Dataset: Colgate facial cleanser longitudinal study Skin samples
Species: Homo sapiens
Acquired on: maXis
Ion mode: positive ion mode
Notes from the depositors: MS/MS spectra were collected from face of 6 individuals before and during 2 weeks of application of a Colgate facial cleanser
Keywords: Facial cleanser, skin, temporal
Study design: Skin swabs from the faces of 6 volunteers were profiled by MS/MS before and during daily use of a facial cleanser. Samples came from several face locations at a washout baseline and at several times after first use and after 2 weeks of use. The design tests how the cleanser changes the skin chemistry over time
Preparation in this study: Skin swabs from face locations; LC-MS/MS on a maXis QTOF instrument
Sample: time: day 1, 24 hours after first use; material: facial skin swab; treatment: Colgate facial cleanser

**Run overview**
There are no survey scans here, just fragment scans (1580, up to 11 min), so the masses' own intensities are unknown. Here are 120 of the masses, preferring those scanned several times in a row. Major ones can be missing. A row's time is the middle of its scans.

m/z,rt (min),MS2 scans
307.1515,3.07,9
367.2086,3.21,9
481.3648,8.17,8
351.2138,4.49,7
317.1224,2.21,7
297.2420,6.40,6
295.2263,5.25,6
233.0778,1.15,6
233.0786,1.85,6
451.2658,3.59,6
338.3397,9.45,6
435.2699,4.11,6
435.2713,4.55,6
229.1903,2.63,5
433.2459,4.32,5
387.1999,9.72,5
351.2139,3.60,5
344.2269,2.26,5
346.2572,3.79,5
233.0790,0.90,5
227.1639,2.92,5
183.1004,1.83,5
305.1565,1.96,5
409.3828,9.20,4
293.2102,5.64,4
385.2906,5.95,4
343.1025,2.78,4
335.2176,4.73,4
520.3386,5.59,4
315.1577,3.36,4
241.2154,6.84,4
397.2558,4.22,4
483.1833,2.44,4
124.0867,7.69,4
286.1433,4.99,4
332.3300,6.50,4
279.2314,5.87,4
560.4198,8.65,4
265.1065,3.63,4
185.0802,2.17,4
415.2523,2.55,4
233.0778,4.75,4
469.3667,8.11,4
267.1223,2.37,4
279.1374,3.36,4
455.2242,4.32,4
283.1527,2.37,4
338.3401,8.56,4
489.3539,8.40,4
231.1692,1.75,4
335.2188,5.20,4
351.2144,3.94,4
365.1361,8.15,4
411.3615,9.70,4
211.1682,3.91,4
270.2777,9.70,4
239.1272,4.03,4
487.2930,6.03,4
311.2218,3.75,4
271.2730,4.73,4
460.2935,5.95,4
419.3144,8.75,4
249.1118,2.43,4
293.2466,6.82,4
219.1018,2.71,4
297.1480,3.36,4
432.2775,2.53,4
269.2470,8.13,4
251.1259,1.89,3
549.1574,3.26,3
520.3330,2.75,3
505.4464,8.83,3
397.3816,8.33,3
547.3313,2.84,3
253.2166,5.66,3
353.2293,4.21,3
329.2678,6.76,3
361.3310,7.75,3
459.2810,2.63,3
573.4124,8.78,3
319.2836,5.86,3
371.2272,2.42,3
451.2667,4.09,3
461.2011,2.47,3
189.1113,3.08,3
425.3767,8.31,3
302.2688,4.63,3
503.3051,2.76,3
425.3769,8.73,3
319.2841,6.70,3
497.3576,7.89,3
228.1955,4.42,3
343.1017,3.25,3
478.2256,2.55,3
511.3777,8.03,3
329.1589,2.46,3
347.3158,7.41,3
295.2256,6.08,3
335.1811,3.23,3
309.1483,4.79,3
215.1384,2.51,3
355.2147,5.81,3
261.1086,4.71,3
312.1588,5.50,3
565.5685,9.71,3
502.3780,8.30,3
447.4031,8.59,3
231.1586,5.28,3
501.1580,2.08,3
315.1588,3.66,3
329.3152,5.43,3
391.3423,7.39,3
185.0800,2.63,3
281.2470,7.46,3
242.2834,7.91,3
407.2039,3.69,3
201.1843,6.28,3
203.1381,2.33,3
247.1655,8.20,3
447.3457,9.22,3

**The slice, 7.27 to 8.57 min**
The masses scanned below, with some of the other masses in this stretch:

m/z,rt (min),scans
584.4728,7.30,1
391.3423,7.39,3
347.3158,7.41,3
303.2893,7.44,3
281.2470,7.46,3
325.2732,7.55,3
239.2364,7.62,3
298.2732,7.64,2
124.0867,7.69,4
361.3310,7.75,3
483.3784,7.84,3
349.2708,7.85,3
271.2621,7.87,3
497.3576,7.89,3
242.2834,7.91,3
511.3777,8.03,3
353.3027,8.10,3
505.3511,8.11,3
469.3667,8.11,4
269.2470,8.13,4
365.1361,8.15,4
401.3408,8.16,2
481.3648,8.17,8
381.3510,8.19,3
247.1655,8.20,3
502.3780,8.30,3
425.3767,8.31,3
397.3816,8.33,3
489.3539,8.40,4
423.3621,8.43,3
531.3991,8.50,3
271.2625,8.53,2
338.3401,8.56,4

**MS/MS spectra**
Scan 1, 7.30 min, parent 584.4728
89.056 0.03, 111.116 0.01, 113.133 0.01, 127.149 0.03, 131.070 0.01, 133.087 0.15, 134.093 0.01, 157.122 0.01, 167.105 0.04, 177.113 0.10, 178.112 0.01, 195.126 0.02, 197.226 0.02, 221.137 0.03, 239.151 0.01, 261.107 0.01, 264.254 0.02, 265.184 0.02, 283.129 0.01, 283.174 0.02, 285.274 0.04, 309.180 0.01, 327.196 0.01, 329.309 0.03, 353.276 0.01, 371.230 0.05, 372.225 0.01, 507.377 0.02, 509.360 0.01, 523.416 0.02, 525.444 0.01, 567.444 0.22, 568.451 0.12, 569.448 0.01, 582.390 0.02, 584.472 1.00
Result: Ion C30H66NO9+, likely [M+NH4]+ of C30H62O9; structure open. (p = 0.91). Likely class: Organooxygen compounds.
Peaks:
  111.116 = C8H15+
  113.133 = C8H17+
  131.070 = C6H11O3+
  133.087 = C6H13O3+
  157.122 = C9H17O2+
  177.113 = C8H17O4+
  197.226 = C14H29+
  221.137 = C10H21O5+
  283.174 = C12H27O7+
  372.225 = C15H34NO9+
  523.416 = C28H59O8+ (loss of C2H7NO)
  567.444 = C30H63O9+ (loss of NH3)
  584.472 = C30H66NO9+ precursor
Structure candidates for C30H62O9 [M+NH4]+, most likely first:
  CCCCCCCCCCCCCCOCCOCCOCCOCCOCCOCCOCCOCCO: 51%
  none of these: 49%

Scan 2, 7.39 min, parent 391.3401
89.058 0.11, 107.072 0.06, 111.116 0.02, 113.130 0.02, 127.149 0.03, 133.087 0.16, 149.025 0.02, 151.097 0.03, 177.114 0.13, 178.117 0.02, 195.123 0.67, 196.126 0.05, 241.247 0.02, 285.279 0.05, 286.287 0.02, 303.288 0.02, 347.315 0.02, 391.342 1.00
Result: Ion C22H47O5+, likely [M+H]+ of C22H46O5; structure open. (p = 0.97).
Peaks:
  127.149 = C9H19+
  151.097 = C6H15O4+
  195.123 = C8H19O5+
  285.279 = C18H37O2+
  391.342 = C22H47O5+ precursor
Structure candidates for C22H46O5 [M+H]+, most likely first:
  2-[2-[2-(2-tetradecoxyethoxy)ethoxy]ethoxy]ethanol, CCCCCCCCCCCCCCOCCOCCOCCOCCO: 58%
  none of these: 42%

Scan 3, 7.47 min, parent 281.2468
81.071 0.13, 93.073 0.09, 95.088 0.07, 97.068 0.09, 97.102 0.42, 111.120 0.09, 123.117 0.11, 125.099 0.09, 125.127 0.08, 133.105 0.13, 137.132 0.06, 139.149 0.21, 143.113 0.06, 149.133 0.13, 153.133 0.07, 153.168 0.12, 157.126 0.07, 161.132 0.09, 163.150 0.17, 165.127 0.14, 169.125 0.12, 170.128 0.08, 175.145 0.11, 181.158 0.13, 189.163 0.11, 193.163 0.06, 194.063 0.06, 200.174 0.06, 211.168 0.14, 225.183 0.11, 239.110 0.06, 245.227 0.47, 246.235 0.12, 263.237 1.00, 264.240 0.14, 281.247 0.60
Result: Composition C18H33O2+; not identified further. (p = 1.00). Likely class: Fatty Acyls.
Peaks:
  123.117 = C9H15+
  137.132 = C10H17+
  139.149 = C10H19+
  149.133 = C11H17+
  165.127 = C11H17O+
  181.158 = C12H21O+
  211.168 = C13H23O2+ (loss of C5H10)
  225.183 = C14H25O2+ (loss of C4H8)
  245.227 = C18H29+ (loss of 2 H2O)
  263.237 = C18H31O+ (loss of H2O)
  281.247 = C18H33O2+ precursor

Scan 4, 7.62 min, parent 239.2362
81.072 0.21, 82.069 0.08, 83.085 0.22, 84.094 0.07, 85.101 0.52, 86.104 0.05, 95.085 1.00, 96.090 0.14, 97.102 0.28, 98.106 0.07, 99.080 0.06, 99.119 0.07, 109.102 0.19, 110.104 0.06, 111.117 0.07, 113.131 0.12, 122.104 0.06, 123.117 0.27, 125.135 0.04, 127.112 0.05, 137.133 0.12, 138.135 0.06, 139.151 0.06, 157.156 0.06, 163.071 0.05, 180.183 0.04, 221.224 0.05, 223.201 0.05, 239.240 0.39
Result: Composition C16H31O+; not identified further. (p = 1.00).
Peaks:
  83.085 = C6H11+
  85.101 = C6H13+
  95.085 = C7H11+
  97.102 = C7H13+
  99.080 = C6H11O+
  109.102 = C8H13+
  111.117 = C8H15+
  113.131 = C8H17+
  123.117 = C9H15+
  127.112 = C8H15O+
  137.133 = C10H17+
  221.224 = C16H29+ (loss of H2O)

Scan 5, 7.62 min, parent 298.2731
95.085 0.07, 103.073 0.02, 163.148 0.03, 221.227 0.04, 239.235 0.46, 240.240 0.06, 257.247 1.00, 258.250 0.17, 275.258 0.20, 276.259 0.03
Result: Composition C18H36NO2+; not identified further. (p = 0.95).
Peaks:
  95.085 = C7H11+
  239.235 = C16H31O+ (loss of C2H5NO)
  257.247 = C16H33O2+ (loss of C2H3N)

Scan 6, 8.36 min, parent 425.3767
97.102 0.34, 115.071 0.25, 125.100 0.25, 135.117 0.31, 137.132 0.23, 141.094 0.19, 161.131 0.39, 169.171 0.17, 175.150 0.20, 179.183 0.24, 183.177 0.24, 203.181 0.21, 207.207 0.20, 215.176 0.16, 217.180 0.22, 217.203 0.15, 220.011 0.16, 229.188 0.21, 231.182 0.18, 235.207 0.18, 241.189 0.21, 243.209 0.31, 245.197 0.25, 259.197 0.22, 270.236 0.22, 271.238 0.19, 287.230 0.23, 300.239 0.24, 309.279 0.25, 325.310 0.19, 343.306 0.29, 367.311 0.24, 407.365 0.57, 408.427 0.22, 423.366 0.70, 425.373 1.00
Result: Neutral losses: H2O to 407.365. By mass alone: 137.132 C10H17+, 135.117 C10H15+, 97.102 C7H13+.

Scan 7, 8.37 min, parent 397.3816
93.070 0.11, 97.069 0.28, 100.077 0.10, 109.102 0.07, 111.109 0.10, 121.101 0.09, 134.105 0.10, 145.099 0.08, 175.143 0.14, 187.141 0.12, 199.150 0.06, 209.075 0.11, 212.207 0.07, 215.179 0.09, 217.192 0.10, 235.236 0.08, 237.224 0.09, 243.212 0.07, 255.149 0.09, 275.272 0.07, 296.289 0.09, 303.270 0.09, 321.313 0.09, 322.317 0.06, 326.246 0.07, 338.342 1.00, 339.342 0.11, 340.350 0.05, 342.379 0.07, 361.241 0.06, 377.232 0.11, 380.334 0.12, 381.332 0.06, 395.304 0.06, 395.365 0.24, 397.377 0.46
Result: Best ion formula, uncertain: C29H49+. This scan alone may not settle the call. Some main peaks are unassigned, so the spectrum may be mixed.

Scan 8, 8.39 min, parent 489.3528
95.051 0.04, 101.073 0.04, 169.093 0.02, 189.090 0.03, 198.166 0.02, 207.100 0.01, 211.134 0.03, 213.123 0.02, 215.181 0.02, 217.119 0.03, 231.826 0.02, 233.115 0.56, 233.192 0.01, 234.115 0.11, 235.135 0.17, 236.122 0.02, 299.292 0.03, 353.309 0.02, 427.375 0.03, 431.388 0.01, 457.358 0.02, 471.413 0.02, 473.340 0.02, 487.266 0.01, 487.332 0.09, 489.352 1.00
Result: Best ion formula, uncertain: C30H49O5+. This scan alone may not settle the call. (p = 0.79).
Peaks:
  189.090 = C12H13O2+
  211.134 = C12H19O3+
  215.181 = C16H23+
  233.115 = C14H17O3+
  299.292 = C19H39O2+
  489.352 = C30H49O5+ precursor

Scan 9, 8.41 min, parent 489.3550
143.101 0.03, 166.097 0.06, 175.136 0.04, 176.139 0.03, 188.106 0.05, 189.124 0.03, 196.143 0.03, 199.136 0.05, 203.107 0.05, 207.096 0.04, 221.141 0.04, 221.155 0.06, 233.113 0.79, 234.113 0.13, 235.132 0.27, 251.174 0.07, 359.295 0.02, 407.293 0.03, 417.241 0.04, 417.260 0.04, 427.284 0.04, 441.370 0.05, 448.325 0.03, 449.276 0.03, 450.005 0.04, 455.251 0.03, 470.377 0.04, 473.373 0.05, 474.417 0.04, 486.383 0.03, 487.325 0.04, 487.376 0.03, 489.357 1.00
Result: Best ion formula, uncertain: C30H49O5+. This scan alone may not settle the call.

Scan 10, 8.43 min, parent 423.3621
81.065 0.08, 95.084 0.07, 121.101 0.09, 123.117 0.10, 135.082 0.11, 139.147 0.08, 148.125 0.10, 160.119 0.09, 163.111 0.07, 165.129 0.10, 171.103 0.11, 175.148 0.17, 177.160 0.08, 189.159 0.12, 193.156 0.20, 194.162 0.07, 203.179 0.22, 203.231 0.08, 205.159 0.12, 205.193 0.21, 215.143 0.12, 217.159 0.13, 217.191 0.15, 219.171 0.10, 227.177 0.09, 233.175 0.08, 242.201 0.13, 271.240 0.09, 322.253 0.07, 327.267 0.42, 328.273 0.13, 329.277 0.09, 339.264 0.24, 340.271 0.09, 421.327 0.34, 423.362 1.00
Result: Best ion formula, uncertain: C30H47O+.

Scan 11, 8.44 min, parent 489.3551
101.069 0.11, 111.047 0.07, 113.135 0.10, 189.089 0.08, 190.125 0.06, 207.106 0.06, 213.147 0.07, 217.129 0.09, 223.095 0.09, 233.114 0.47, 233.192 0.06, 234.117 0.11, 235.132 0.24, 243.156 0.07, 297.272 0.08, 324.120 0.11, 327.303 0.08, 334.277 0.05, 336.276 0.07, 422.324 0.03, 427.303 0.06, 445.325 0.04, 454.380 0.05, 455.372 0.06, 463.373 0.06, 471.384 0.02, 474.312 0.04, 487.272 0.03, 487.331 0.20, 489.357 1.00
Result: Best ion formula, uncertain: C30H49O5+. This scan alone may not settle the call.

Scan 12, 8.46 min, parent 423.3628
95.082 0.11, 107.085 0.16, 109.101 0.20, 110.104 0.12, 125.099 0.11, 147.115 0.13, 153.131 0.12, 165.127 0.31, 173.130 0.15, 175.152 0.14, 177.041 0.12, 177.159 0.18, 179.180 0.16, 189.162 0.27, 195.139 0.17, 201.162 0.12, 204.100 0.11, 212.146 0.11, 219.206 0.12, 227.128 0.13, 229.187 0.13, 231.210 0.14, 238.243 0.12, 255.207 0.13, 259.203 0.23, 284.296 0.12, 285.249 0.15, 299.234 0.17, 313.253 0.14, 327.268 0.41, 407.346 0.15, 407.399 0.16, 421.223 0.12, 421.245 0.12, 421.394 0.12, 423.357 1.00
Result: Formula candidates: C30H47O+, score 0.62. Under C30H47O+: fragments: 327.268 C23H35O+, 313.253 C22H33O+, 299.234 C21H31O+, 259.203 C18H27O+, 231.210 C17H27+, 201.162 C15H21+, 189.162 C14H21+, 179.180 C13H23+, 165.127 C11H17O+, 147.115 C11H15+, 109.101 C8H13+, 107.085 C8H11+.

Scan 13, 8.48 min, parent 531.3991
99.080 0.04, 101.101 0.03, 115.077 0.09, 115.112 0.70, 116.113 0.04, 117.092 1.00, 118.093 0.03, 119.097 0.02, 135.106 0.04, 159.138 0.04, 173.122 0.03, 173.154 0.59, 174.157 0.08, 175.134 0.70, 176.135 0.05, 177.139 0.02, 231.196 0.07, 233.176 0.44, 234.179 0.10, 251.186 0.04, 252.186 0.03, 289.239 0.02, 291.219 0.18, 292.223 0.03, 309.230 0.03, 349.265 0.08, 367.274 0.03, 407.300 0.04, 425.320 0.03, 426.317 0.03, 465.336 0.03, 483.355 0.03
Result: By mass alone: 117.092 C6H13O2+, 115.112 C7H15O+.

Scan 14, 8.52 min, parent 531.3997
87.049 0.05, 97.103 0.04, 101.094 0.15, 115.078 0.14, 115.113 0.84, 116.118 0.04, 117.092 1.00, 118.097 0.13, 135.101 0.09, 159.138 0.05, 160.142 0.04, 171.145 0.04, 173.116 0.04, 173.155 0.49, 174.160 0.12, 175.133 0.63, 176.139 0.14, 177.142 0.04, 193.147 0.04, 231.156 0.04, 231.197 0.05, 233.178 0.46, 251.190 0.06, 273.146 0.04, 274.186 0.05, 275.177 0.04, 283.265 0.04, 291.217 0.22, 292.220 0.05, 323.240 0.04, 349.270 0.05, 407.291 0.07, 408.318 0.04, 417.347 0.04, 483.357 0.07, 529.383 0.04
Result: By mass alone: 135.101 C6H15O3+, 117.092 C6H13O2+, 115.113 C7H15O+.

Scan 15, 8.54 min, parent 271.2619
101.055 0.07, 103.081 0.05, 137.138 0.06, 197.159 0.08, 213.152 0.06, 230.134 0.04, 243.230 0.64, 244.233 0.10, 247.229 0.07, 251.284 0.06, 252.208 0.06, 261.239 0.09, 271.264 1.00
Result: Tentatively the lipid FA 15:0 ethyl ester (C17H34O2, [M+H]+). This scan alone may not settle the call. (p = 0.60).
Peaks:
  243.230 = C15H31O2+ (loss of C2H4)
  271.264 = C17H35O2+ precursor

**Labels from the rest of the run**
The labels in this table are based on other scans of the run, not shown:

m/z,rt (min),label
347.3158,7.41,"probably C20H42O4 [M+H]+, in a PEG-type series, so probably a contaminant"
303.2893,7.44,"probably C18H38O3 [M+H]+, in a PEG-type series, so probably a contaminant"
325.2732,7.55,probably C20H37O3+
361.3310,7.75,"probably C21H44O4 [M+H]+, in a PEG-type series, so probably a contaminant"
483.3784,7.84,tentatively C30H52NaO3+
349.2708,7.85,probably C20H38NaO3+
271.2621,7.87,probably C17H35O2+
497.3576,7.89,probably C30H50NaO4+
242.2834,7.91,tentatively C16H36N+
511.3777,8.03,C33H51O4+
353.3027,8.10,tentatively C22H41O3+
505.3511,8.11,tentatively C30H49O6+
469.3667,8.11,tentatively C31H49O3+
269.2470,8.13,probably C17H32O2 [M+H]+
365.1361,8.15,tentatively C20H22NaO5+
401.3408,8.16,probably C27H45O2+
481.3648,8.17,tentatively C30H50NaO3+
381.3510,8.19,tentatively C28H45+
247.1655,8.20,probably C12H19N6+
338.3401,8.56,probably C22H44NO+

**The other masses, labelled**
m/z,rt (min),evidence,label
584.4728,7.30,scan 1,"probably C30H62O9 [M+NH4]+, in a PEG-type series, so probably a contaminant"
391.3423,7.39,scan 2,"probably C22H46O5 [M+H]+, in a PEG-type series, so probably a contaminant"
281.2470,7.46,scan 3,C18H33O2+
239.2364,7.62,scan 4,C16H31O+
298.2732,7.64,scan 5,C18H36NO2+
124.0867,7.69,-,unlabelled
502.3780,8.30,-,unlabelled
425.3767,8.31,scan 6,unlabelled
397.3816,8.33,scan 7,tentatively C29H49+ (the spectrum may be mixed)
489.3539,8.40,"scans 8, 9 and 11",tentatively C30H49O5+
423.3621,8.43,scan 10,tentatively C30H47O+
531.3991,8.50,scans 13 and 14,unlabelled
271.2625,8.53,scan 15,"tentatively FA 15:0 ethyl ester, C17H34O2 [M+H]+"